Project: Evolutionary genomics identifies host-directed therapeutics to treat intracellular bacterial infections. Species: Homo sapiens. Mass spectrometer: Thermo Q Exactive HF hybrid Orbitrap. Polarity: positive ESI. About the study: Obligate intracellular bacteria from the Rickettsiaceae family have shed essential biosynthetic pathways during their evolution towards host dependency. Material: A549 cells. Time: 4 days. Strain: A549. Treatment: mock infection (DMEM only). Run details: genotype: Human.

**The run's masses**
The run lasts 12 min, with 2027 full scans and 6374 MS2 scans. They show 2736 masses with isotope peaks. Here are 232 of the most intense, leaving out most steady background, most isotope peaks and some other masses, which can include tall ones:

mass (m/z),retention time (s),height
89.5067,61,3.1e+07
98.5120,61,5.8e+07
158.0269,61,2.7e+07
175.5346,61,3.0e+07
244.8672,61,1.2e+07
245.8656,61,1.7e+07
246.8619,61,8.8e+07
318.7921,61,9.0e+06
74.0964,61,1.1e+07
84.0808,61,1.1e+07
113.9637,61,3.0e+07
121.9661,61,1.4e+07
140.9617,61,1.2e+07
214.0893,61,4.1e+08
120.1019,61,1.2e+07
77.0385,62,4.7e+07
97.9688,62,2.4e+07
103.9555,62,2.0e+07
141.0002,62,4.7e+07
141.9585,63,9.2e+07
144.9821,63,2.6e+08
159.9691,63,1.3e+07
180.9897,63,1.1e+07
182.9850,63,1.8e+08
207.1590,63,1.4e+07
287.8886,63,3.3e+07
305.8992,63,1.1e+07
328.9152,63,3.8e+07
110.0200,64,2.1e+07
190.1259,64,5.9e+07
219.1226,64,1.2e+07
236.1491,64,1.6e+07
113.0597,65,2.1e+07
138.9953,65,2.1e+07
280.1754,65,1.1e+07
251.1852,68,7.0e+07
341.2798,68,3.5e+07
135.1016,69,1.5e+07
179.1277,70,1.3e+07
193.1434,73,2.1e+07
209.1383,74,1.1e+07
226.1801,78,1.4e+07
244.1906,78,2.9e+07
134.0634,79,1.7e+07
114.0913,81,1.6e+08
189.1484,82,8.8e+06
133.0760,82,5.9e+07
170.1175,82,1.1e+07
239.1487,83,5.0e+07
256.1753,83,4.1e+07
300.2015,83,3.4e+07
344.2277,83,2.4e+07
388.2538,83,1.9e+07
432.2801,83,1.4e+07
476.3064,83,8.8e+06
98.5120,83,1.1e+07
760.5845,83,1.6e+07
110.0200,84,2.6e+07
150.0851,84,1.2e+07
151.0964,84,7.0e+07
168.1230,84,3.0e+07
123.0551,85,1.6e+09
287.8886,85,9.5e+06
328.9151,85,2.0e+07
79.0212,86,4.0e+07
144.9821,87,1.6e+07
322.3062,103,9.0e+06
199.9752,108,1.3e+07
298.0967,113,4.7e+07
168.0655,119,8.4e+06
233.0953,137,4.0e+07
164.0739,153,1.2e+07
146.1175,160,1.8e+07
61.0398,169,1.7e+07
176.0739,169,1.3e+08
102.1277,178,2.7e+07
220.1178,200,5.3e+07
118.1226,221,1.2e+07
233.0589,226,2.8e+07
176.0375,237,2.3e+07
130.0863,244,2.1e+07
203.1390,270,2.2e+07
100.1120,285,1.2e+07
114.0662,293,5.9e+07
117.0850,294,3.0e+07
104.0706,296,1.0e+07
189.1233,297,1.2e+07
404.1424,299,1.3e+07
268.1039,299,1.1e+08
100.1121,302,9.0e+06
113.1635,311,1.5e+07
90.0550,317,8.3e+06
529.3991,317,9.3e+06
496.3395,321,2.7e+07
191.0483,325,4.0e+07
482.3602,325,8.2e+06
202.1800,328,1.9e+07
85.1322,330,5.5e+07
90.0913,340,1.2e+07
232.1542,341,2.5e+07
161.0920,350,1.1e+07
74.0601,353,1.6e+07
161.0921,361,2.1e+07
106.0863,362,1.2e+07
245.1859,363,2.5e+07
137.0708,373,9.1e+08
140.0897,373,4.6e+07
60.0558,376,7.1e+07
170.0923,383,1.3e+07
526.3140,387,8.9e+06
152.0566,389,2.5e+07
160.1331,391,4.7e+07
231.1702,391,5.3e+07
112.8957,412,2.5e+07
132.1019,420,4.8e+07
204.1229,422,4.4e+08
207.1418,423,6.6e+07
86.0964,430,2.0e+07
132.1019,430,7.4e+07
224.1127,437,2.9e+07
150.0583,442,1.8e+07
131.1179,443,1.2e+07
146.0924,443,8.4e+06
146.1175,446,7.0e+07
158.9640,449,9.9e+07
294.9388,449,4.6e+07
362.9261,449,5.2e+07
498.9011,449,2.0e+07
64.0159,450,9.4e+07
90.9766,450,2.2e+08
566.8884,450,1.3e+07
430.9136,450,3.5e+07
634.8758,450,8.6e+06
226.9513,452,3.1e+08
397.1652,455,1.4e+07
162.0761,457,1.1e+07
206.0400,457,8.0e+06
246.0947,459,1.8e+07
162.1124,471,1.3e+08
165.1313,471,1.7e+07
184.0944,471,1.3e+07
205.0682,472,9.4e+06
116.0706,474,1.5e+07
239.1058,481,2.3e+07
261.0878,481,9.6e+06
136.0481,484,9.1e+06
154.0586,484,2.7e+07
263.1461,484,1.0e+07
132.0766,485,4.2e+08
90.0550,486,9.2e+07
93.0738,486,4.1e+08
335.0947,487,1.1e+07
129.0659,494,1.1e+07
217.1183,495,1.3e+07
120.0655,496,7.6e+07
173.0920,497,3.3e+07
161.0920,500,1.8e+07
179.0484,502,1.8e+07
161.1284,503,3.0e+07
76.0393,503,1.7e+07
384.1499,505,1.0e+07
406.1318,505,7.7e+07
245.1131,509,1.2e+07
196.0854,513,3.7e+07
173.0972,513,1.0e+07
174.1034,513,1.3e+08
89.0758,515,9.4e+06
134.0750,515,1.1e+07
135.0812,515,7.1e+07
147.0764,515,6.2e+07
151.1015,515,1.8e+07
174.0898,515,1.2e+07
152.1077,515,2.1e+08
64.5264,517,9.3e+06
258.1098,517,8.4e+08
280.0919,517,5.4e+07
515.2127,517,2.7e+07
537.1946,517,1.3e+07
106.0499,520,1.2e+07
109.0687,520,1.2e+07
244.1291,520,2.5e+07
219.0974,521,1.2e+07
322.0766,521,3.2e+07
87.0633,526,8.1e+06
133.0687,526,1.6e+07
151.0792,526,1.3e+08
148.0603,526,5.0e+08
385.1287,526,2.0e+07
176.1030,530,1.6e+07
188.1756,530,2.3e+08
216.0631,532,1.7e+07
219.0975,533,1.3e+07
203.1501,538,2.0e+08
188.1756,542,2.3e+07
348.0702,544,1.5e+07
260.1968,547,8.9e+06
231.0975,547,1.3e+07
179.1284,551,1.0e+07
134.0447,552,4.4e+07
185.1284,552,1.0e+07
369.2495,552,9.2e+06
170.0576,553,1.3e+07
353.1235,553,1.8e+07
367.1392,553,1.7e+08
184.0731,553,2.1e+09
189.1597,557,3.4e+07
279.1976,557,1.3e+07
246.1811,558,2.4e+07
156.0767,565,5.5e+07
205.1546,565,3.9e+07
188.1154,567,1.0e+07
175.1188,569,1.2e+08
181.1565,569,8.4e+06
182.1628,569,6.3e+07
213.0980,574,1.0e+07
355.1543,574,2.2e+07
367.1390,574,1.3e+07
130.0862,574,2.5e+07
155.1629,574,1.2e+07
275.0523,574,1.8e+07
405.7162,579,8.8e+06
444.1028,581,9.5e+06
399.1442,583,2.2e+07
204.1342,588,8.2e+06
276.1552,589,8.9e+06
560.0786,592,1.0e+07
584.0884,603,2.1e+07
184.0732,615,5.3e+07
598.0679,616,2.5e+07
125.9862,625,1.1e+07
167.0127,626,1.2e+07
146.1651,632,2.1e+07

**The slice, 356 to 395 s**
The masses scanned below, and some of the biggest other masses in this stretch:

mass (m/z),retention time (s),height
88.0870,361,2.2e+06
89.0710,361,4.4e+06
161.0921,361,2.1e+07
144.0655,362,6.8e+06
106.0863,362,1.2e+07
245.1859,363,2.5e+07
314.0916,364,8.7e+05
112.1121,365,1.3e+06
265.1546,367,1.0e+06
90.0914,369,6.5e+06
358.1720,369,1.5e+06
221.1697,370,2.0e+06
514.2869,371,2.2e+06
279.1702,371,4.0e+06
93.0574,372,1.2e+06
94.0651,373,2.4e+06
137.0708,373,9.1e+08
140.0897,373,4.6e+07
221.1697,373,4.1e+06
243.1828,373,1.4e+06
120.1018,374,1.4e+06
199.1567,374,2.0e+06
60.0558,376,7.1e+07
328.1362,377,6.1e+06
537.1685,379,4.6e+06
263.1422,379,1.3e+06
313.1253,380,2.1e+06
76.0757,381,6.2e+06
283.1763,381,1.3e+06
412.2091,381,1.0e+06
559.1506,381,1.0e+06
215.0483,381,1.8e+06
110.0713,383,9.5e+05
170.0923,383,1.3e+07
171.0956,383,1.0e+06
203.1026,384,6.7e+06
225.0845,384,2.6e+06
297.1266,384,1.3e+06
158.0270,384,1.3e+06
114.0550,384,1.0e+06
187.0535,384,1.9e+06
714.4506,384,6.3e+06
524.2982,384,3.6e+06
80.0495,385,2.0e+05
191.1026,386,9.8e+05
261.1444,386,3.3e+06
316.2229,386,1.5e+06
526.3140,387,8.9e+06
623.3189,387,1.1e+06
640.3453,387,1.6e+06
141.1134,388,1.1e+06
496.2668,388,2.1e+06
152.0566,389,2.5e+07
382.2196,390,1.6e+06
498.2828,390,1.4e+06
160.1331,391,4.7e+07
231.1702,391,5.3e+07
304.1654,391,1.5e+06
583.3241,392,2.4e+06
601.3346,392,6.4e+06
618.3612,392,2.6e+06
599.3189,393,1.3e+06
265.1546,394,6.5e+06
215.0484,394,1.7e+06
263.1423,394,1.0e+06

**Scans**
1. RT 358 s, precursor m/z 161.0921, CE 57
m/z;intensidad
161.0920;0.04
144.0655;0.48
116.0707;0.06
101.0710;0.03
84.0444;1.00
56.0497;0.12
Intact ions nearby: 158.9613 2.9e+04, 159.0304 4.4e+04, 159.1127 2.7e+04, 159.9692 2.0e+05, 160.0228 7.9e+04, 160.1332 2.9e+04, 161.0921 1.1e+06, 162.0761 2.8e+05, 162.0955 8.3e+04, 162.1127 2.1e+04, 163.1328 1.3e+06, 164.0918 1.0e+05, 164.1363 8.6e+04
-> Ion formula C6H13N2O3+; adduct and structure open. Class: Carboxylic acids and derivatives.
Fragment ions: 56.0497 C3H6N+; 84.0444 C4H6NO+ (C2H7NO2 lost); 116.0707 C5H10NO2+ (CH3NO lost); 144.0655 C6H10NO3+ (NH3 lost); 161.0920 C6H13N2O3+ (precursor)

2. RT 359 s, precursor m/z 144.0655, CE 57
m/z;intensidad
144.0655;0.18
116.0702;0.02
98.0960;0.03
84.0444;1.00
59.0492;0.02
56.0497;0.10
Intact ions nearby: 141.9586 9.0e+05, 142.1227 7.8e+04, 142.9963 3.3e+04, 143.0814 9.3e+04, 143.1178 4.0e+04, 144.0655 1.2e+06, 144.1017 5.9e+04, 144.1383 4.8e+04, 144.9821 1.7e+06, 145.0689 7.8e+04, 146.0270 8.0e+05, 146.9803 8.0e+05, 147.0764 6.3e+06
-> Elutes with scan 1, which has this ion among its fragments, so it may be a piece broken off in the ion source. Going by this scan only: Ion formula C6H10NO3+; adduct and structure open. Class: Carboxylic acids and derivatives.
Fragment ions: 56.0497 C3H6N+ (C3H4O3 lost); 84.0444 C4H6NO+ (C2H4O2 lost); 144.0655 C6H10NO3+ (precursor)

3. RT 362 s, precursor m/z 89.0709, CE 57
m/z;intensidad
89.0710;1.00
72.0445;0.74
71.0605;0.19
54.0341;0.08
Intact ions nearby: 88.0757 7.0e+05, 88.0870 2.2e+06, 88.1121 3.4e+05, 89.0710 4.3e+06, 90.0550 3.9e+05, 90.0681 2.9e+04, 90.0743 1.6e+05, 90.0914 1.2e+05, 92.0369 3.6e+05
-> Ion formula C3H9N2O+; adduct and structure open.
Fragment ions: 54.0341 C3H4N+ (H2O + NH3 lost); 71.0605 C3H7N2+ (H2O lost); 72.0445 C3H6NO+ (NH3 lost); 89.0710 C3H9N2O+ (precursor)

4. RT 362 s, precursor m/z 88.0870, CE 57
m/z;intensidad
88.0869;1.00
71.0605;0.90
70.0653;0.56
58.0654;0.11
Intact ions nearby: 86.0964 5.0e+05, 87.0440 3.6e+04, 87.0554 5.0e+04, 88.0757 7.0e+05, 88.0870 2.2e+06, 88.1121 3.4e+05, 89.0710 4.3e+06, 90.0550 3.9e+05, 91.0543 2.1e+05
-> Likely formula C3H9N3 ([M+H]+, ion C3H10N3+).
Fragment ions: 71.0605 C3H7N2+ (NH3 lost); 88.0869 C3H10N3+ (precursor)
Structure candidates for C3H9N3 [M+H]+, most likely first: 1,1-Dimethylguanidine, CN(C)C(=N)N 14%; 1,2-dimethylguanidine, CNC(=N)NC 4%; other 82%

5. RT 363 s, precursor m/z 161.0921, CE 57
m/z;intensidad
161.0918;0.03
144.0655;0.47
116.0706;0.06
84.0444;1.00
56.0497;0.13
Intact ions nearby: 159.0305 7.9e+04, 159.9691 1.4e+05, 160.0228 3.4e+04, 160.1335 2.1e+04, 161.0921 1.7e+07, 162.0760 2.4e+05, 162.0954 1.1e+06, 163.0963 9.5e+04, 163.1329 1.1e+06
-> Ion formula C6H13N2O3+; adduct and structure open. Class: Carboxylic acids and derivatives.
Fragment ions: 56.0497 C3H6N+; 84.0444 C4H6NO+ (C2H7NO2 lost); 116.0706 C5H10NO2+ (CH3NO lost); 144.0655 C6H10NO3+ (NH3 lost); 161.0918 C6H13N2O3+ (precursor)

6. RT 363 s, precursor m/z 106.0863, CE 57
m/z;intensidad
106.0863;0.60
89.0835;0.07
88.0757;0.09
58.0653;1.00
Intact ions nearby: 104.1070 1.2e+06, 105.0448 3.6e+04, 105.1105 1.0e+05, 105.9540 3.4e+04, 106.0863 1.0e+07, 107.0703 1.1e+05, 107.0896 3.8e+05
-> Likely formula C4H11NO2 ([M+H]+, ion C4H12NO2+).
Fragment ions: 58.0653 C3H8N+ (CH4O2 lost); 88.0757 C4H10NO+ (H2O lost); 106.0863 C4H12NO2+ (precursor)
Structure candidates for C4H11NO2 [M+H]+, most likely first: 2-hydroxy-N,N-dimethylethanamine oxide, C[N+](C)([O-])CCO 31%; other 69%

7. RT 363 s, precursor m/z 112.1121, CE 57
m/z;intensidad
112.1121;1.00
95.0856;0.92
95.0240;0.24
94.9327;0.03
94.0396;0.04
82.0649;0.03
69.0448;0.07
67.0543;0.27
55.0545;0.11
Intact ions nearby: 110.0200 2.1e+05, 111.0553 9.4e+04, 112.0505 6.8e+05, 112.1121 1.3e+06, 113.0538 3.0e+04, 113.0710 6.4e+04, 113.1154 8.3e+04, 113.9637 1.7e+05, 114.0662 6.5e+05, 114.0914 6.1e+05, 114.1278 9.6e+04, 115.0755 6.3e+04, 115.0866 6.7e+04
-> Ion formula C7H14N+; adduct and structure open.
Fragment ions: 55.0545 C4H7+ (C3H7N lost); 67.0543 C5H7+ (C2H7N lost); 95.0856 C7H11+ (NH3 lost); 112.1121 C7H14N+ (precursor)

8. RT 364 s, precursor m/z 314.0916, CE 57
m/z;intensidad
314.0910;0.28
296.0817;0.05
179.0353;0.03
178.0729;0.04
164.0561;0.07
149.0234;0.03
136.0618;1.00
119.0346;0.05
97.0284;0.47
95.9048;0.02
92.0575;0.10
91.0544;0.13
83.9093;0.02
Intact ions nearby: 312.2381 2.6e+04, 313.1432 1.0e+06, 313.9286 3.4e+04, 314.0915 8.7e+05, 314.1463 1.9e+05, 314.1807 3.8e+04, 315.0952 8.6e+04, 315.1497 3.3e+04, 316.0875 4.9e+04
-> C11H15N5O4S, [M+H]+: 5'-Deoxy-5'-(methylsulfinyl)adenosine or an isomer (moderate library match). CS(=O)CC1OC(n2cnc3c(N)ncnc32)C(O)C1O. Compound class: 5'-deoxyribonucleosides.
Fragment ions: 97.0284 C5H5O2+; 136.0618 C5H6N5+; 164.0561 C6H6N5O+; 178.0729 C7H8N5O+; 314.0910 C11H16N5O4S+ (precursor)

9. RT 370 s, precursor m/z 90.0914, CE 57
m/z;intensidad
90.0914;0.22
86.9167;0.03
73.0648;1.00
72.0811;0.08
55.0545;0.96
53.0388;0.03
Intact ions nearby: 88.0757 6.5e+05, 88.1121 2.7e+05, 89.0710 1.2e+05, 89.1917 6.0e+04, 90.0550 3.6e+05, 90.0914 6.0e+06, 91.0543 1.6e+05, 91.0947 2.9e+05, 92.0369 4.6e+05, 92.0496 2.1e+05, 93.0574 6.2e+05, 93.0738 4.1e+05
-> Ion formula C4H12NO+; adduct and structure open.
Fragment ions: 55.0545 C4H7+ (H2O + NH3 lost); 72.0811 C4H10N+ (H2O lost); 73.0648 C4H9O+ (NH3 lost); 90.0914 C4H12NO+ (precursor)

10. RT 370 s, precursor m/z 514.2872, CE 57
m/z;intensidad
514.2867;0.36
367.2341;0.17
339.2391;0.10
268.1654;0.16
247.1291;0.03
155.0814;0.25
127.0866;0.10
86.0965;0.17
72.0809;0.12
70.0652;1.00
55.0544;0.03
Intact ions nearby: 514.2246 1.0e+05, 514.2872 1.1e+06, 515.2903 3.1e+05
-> Likely formula C23H39N5O8 ([M+H]+, ion C23H40N5O8+). Class: Polypeptides.
Fragment ions: 70.0652 C4H8N+; 72.0809 C4H10N+; 86.0965 C5H12N+; 127.0866 C6H11N2O+; 155.0814 C7H11N2O2+; 268.1654 C13H22N3O3+; 339.2391 C17H31N4O3+; 367.2341 C18H31N4O4+; 514.2867 C23H40N5O8+ (precursor)

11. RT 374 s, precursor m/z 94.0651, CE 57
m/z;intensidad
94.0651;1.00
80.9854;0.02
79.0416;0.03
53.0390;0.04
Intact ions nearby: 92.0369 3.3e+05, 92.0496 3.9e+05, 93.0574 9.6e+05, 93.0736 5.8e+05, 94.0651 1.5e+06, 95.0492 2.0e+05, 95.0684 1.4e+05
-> Ion formula C6H8N+; adduct and structure open. May be an in-source fragment.
Fragment ions: 53.0390 C4H5+ (C2H3N lost); 79.0416 C5H5N+•; 94.0651 C6H8N+ (precursor)

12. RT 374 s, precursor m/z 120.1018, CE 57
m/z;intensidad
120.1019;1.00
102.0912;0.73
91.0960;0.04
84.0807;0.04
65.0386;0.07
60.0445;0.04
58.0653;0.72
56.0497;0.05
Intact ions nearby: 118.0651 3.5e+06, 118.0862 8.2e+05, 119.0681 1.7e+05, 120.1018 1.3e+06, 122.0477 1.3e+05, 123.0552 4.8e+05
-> Likely formula C5H13NO2 ([M+H]+, ion C5H14NO2+). Class: Organonitrogen compounds.
Fragment ions: 56.0497 C3H6N+; 58.0653 C3H8N+ (C2H6O2 lost); 60.0445 C2H6NO+ (C3H8O lost); 84.0807 C5H10N+ (2 H2O lost); 102.0912 C5H12NO+ (H2O lost); 120.1019 C5H14NO2+ (precursor)
Structure candidates for C5H13NO2 [M+H]+, most likely first: Methyldiethanolamine, CN(CCO)CCO 54%; other 46%

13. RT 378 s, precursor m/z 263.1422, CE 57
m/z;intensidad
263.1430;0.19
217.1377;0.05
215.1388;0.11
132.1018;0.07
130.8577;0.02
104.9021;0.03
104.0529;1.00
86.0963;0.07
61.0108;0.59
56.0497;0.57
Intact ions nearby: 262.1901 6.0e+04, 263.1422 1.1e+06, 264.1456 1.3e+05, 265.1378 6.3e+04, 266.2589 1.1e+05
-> Likely formula C11H22N2O3S ([M+H]+, ion C11H23N2O3S+). Class: Carboxylic acids and derivatives.
Fragment ions: 56.0497 C3H6N+; 61.0108 C2H5S+; 86.0963 C5H12N+; 104.0529 C4H10NS+; 132.1018 C6H14NO2+; 215.1388 C10H19N2O3+ (CH4S lost); 217.1377 C10H21N2OS+ (CH2O2 lost); 263.1430 C11H23N2O3S+ (precursor)
Structure candidates for C11H22N2O3S [M+H]+, most likely first: methionylisoleucine, CCC(C)C(NC(=O)C(N)CCSC)C(=O)O 42%; Met-Leu, CSCCC(N)C(=O)NC(CC(C)C)C(=O)O 17%; other 41%

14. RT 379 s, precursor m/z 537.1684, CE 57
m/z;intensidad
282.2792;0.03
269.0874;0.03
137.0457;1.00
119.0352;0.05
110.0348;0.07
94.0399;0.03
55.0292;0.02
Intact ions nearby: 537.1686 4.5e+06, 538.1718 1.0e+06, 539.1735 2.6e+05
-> Ion formula C20H25N8O10+; adduct and structure open. Class: Purine nucleosides.
Fragment ions: 110.0348 C4H4N3O+; 119.0352 C5H3N4+; 137.0457 C5H5N4O+

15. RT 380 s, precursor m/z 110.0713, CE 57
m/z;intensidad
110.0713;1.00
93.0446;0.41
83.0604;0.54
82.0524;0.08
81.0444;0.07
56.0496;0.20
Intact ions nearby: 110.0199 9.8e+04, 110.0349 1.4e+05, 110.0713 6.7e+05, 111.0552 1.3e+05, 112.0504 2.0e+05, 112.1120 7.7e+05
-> Ion formula C5H8N3+; adduct and structure open.
Fragment ions: 56.0496 C3H6N+ (C2H2N2 lost); 81.0444 C4H5N2+ (CH3N lost); 83.0604 C4H7N2+ (HCN lost); 93.0446 C5H5N2+ (NH3 lost); 110.0713 C5H8N3+ (precursor)

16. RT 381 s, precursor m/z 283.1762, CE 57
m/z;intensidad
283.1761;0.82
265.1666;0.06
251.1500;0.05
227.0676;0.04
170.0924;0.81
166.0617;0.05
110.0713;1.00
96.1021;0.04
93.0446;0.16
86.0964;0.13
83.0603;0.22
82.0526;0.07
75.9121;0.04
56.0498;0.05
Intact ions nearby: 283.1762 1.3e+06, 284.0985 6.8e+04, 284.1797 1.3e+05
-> Likely formula C13H22N4O3 ([M+H]+, ion C13H23N4O3+). Class: Carboxylic acids and derivatives.
Fragment ions: 56.0498 C3H6N+; 83.0603 C4H7N2+; 86.0964 C5H12N+; 93.0446 C5H5N2+; 110.0713 C5H8N3+; 166.0617 C7H8N3O2+; 170.0924 C7H12N3O2+; 251.1500 C12H19N4O2+ (CH4O lost); 265.1666 C13H21N4O2+ (H2O lost); 283.1761 C13H23N4O3+ (precursor)
Structure candidates for C13H22N4O3 [M+H]+, most likely first: COC(=O)C(Cc1cnc[nH]1)NC(=O)C(N)CC(C)C (in silico) 19%; other 81%

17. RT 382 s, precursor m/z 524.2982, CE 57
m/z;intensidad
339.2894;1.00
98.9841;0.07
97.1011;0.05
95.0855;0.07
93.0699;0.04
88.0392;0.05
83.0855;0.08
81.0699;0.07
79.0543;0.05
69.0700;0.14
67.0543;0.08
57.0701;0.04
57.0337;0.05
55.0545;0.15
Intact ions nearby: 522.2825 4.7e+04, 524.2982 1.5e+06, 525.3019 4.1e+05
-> Ion formula C24H47NO9P+; adduct and structure open. Class: Glycerophospholipids.
Fragment ions: 55.0545 C4H7+; 57.0337 C3H5O+; 67.0543 C5H7+; 69.0700 C5H9+; 79.0543 C6H7+; 81.0699 C6H9+; 83.0855 C6H11+; 88.0392 C3H6NO2+; 95.0855 C7H11+; 97.1011 C7H13+; 98.9841 H4O4P+; 339.2894 C21H39O3+

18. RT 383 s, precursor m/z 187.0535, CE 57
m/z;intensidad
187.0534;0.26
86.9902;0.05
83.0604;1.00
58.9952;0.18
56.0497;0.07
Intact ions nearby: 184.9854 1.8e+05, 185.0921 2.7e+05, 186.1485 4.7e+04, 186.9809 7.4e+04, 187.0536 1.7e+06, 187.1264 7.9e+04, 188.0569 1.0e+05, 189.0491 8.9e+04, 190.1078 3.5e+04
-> Ion formula C7H11N2O2S+; adduct and structure open.
Fragment ions: 56.0497 C3H6N+; 58.9952 C2H3S+; 83.0604 C4H7N2+; 86.9902 C3H3OS+; 187.0534 C7H11N2O2S+ (precursor)
Structure candidates for C7H10N2O2S [M+H]+, most likely first: CC=C(N)C1=NC(C(=O)O)CS1 41%; O=C(O)C(CS)Nc1ccc[nH]1 (in silico) 5%; other 54%

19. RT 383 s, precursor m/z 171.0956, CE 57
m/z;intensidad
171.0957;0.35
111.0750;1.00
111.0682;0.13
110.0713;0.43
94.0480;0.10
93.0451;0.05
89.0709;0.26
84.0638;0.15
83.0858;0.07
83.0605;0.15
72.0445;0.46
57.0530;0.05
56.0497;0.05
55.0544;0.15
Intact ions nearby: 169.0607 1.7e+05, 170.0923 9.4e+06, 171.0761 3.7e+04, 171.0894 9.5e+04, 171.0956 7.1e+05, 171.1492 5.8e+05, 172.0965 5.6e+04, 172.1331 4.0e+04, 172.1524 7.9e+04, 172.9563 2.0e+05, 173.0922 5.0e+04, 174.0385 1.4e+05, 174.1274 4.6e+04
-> Ion formula C7H12N3O2+; adduct and structure open. Class: Carboxylic acids and derivatives. What was isolated is the M+1 isotope of that ion. The spectrum may be mixed.

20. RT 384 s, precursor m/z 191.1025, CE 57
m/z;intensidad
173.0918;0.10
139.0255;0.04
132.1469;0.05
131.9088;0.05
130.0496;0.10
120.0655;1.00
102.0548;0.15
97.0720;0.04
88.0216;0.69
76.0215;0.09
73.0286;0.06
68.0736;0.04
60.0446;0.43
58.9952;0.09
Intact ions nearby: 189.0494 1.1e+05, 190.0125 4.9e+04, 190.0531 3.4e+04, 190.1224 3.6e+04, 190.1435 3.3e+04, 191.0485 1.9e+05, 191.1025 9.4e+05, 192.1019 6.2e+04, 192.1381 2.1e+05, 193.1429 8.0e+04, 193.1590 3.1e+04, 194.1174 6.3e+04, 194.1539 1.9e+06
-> Likely formula C7H14N2O4 ([M+H]+, ion C7H15N2O4+). Class: Carboxylic acids and derivatives.
Fragment ions: 60.0446 C2H6NO+; 73.0286 C3H5O2+; 102.0548 C4H8NO2+ (C3H7NO2 lost); 120.0655 C4H10NO3+ (C3H5NO lost); 130.0496 C5H8NO3+ (C2H7NO lost); 173.0918 C7H13N2O3+ (H2O lost)
Structure candidates for C7H14N2O4 [M+H]+, most likely first: COC(=O)C(CO)NC(=O)C(C)N (in silico) 11%; other 89%

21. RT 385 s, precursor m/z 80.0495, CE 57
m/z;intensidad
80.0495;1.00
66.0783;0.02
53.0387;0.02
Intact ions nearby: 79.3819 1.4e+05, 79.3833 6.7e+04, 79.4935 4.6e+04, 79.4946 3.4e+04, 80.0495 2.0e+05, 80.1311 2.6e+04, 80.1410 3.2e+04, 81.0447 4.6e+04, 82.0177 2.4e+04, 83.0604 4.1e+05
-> Ion formula C5H6N+; adduct and structure open.
Fragment ions: 53.0387 C4H5+ (HCN lost); 80.0495 C5H6N+ (precursor)

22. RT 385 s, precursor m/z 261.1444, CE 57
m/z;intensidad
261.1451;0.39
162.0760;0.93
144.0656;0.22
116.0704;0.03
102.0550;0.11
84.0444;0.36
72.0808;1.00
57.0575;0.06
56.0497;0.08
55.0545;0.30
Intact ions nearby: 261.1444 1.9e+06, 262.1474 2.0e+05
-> Ion formula C11H21N2O5+; adduct and structure open. Class: Carboxylic acids and derivatives.
Fragment ions: 55.0545 C4H7+; 56.0497 C3H6N+; 72.0808 C4H10N+; 84.0444 C4H6NO+; 102.0550 C4H8NO2+; 144.0656 C6H10NO3+; 162.0760 C6H12NO4+ (C5H9NO lost); 261.1451 C11H21N2O5+ (precursor)

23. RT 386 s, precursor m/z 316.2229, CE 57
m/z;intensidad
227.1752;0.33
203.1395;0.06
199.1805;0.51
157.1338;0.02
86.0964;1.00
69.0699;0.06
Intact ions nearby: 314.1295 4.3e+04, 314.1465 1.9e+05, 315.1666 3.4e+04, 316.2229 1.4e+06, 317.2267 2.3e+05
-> Likely formula C15H29N3O4 ([M+H]+, ion C15H30N3O4+). Class: Polypeptides.
Fragment ions: 69.0699 C5H9+; 86.0964 C5H12N+; 199.1805 C11H23N2O+; 203.1395 C9H19N2O3+; 227.1752 C12H23N2O2+ (C3H7NO2 lost)
Structure candidates for C15H29N3O4 [M+H]+, most likely first: Ile-Ile-Ala, CCC(C)C(N)C(=O)NC(C(=O)NC(C)C(=O)O)C(C)CC 9%; Leu-Leu-Ala, CC(C)CC(N)C(=O)NC(CC(C)C)C(=O)NC(C)C(=O)O 6%; Ile-Leu-Ala, CCC(C)C(N)C(=O)NC(CC(C)C)C(=O)NC(C)C(=O)O 6%; Leu-Ile-Ala, CCC(C)C(NC(=O)C(N)CC(C)C)C(=O)NC(C)C(=O)O 5%; other 74%

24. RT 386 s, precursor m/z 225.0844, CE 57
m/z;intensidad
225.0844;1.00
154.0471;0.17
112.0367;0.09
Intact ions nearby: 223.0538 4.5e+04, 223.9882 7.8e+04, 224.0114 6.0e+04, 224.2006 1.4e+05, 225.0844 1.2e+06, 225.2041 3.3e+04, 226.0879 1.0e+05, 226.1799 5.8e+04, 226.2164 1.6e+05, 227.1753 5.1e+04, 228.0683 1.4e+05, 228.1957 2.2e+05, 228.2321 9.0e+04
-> Likely formula C8H14N2O4 ([M+Na]+, ion C8H14N2NaO4+). Class: Carboxylic acids and derivatives.
Fragment ions: 112.0367 C3H7NNaO2+; 154.0471 C5H9NNaO3+ (C3H5NO lost); 225.0844 C8H14N2NaO4+ (precursor)
Structure candidates for C8H14N2O4 [M+Na]+, most likely first: Hydroxyprolyl-Alanine, CC(NC(=O)C1CC(O)CN1)C(=O)O 13%; 2-[[(2S)-2-acetamidopropanoyl]amino]propanoic acid, CC(=O)NC(C)C(=O)NC(C)C(=O)O 12%; other 75%

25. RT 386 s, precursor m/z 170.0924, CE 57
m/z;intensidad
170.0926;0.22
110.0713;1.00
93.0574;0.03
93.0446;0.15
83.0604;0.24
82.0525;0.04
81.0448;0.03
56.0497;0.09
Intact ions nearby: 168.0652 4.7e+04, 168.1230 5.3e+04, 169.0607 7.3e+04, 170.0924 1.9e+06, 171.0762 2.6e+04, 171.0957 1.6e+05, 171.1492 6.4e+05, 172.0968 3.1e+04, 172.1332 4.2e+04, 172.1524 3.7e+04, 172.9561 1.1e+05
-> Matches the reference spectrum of Histidine methyl ester. Formula C7H11N3O2, ion [M+H]+, structure NC(Cc1cnc[nH]1)C(=O)OC. Regioisomers cannot be ruled out by MS2. Compound class: Carboxylic acids and derivatives.
Fragment ions: 56.0497 C3H6N+; 81.0448 C4H5N2+ (piece *Cc1cnc[nH]1); 83.0604 C4H7N2+ (piece *Cc1cnc[nH]1); 93.0446 C5H5N2+ (C2H7NO2 lost); 110.0713 C5H8N3+ histidine immonium; 170.0926 C7H12N3O2+ (precursor)

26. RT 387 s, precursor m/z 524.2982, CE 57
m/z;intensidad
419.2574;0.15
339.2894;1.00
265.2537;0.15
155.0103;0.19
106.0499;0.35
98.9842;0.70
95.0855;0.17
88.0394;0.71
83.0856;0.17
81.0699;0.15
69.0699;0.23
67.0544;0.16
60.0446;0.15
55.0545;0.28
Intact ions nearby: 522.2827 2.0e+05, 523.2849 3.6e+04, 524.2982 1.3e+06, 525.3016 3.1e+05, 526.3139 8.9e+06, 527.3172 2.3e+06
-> [M+H]+ of LPS 18:1, C24H46NO9P.
Fragment ions: 55.0545 C4H7+; 60.0446 C2H6NO+; 67.0544 C5H7+; 69.0699 C5H9+; 81.0699 C6H9+; 83.0856 C6H11+; 88.0394 C3H6NO2+; 95.0855 C7H11+; 98.9842 H4O4P+; 106.0499 C3H8NO3+; 155.0103 C3H8O5P+; 339.2894 C21H39O3+

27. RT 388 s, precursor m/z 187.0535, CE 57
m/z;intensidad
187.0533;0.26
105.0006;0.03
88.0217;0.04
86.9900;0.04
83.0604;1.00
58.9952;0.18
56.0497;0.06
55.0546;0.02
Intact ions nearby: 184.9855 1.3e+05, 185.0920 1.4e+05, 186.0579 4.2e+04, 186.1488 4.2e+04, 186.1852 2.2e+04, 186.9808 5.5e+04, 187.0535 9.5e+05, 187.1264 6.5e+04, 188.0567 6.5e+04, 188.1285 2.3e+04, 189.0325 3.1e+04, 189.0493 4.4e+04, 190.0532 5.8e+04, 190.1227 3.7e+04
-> Ion formula C7H11N2O2S+; adduct and structure open.
Fragment ions: 56.0497 C3H6N+; 58.9952 C2H3S+; 83.0604 C4H7N2+; 187.0533 C7H11N2O2S+ (precursor)
Structure candidates for C7H10N2O2S [M+H]+, most likely first: CC=C(N)C1=NC(C(=O)O)CS1 41%; O=C(O)C(CS)Nc1ccc[nH]1 (in silico) 5%; other 54%

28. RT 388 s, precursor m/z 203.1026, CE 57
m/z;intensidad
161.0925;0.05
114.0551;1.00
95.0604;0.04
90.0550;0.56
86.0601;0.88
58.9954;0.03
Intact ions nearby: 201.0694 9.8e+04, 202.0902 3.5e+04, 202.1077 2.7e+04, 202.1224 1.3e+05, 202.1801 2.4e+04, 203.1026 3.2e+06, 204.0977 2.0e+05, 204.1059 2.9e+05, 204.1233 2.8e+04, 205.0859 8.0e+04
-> Comes out with scan 24, and the two masses fit one molecule, C8H14N2O4, as [M+Na]+ there and [M+H]+ here. The ion is then C8H15N2O4+.
Fragment ions: 86.0601 C4H8NO+; 90.0550 C3H8NO2+; 95.0604 C5H7N2+; 114.0551 C5H8NO2+ (C3H7NO2 lost); 161.0925 C6H13N2O3+ (C2H2O lost)
Structure candidates for C8H14N2O4 [M+H]+, most likely first: 2-[[(2S)-2-acetamidopropanoyl]amino]propanoic acid, CC(=O)NC(C)C(=O)NC(C)C(=O)O 51%; other 49%

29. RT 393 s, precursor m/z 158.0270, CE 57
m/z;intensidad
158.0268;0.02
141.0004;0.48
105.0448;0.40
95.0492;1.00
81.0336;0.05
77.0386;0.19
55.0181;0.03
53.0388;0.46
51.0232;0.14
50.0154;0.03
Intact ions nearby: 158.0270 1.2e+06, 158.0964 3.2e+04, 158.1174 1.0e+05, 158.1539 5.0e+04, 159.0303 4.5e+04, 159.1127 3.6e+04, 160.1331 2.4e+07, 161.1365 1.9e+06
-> [M+H]+, C6H7NO2S, N=S(=O)(O)c1ccccc1, Benzenesulfonamide [level 2] No standard was run, so an isomer is possible.
Fragment ions: 51.0232 C4H3+; 53.0388 C4H5+; 55.0181 C3H3O+; 77.0386 C6H5+ phenyl; 81.0336 C5H5O+ (CH3NOS lost); 95.0492 C6H7O+ (HNOS lost); 141.0004 C6H5O2S+ (NH3 lost); 158.0268 C6H8NO2S+ (precursor)

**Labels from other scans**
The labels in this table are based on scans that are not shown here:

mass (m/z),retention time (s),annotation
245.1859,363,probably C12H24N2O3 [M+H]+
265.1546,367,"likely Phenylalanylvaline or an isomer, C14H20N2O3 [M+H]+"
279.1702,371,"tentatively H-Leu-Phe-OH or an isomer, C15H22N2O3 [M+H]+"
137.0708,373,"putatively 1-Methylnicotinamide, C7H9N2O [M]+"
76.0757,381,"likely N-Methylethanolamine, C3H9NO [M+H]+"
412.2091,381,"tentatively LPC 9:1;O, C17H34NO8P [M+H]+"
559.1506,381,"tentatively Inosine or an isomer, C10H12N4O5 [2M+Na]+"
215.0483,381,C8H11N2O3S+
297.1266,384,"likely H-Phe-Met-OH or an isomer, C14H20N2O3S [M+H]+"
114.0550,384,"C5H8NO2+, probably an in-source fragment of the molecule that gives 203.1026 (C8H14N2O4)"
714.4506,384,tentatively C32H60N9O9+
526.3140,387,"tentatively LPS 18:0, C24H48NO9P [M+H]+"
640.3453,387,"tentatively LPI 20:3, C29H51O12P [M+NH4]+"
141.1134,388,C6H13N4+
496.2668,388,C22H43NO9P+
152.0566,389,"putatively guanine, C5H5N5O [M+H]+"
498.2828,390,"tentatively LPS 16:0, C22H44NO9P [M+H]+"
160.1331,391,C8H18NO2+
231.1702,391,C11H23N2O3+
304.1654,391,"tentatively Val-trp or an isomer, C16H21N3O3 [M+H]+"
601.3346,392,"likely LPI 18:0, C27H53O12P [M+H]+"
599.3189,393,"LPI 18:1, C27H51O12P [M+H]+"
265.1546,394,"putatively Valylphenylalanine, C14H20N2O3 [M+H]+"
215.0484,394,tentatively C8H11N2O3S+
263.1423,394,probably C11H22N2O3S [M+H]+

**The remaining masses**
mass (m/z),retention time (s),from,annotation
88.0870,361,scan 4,probably C3H9N3 [M+H]+
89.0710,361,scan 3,C3H9N2O+
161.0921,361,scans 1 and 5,C6H13N2O3+
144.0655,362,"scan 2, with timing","C6H10NO3+, probably an in-source fragment of the molecule that gives 161.0921 (C6H13N2O3+)"
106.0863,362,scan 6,probably C4H11NO2 [M+H]+
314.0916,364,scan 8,"tentatively 5'-Deoxy-5'-(methylsulfinyl)adenosine or an isomer, C11H15N5O4S [M+H]+"
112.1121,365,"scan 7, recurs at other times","C7H14N+ (perhaps background, or a peak's tail)"
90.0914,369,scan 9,C4H12NO+
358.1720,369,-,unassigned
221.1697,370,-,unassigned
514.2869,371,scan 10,probably C23H39N5O8 [M+H]+
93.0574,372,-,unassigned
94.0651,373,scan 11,C6H8N+
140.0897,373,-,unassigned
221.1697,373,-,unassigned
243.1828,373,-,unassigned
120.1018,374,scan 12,probably C5H13NO2 [M+H]+
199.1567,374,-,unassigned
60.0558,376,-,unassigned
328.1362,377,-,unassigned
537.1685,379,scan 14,C20H25N8O10+
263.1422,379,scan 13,probably C11H22N2O3S [M+H]+
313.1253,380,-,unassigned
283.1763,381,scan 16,probably C13H22N4O3 [M+H]+
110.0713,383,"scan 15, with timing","C5H8N3+, probably an in-source fragment of the molecule that gives 170.0923 (putatively Histidine methyl ester)"
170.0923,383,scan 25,"putatively Histidine methyl ester, C7H11N3O2 [M+H]+"
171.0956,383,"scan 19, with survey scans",probably an isotope peak of 170.0923
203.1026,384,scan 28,probably C8H14N2O4 [M+H]+
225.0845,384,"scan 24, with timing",probably [M+Na]+ of the molecule that gives 203.1026 (C8H14N2O4)
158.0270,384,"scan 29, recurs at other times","putatively Benzenesulfonamide, C6H7NO2S [M+H]+ (perhaps background, or a peak's tail)"
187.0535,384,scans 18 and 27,C7H11N2O2S+
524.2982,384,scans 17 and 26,"LPS 18:1, C24H46NO9P [M+H]+"
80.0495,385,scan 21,C5H6N+
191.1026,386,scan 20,probably C7H14N2O4 [M+H]+
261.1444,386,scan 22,C11H21N2O5+
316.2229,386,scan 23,probably C15H29N3O4 [M+H]+
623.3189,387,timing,probably [M+H]+ of the molecule that gives 640.3453 (tentatively LPI 20:3)
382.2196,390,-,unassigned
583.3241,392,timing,probably [M+H-H2O]+ of the molecule that gives 601.3346 (likely LPI 18:0)
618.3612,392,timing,probably [M+NH4]+ of the molecule that gives 601.3346 (likely LPI 18:0)

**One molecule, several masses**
- At 383 s, 2 masses probably come from one molecule, putatively Histidine methyl ester (C7H11N3O2): 170.0923 [M+H]+ and 110.0713 fragment.
- At 384 s, 3 masses probably come from one molecule, C8H14N2O4: 203.1026 [M+H]+, 225.0845 [M+Na]+ and 114.0550 fragment.
- At 387 s, 2 masses probably come from one molecule, tentatively LPI 20:3 (C29H51O12P): 640.3453 [M+NH4]+ and 623.3189 [M+H]+.
- At 392 s, 3 masses probably come from one molecule, likely LPI 18:0 (C27H53O12P): 601.3346 [M+H]+, 618.3612 [M+NH4]+ and 583.3241 [M+H-H2O]+.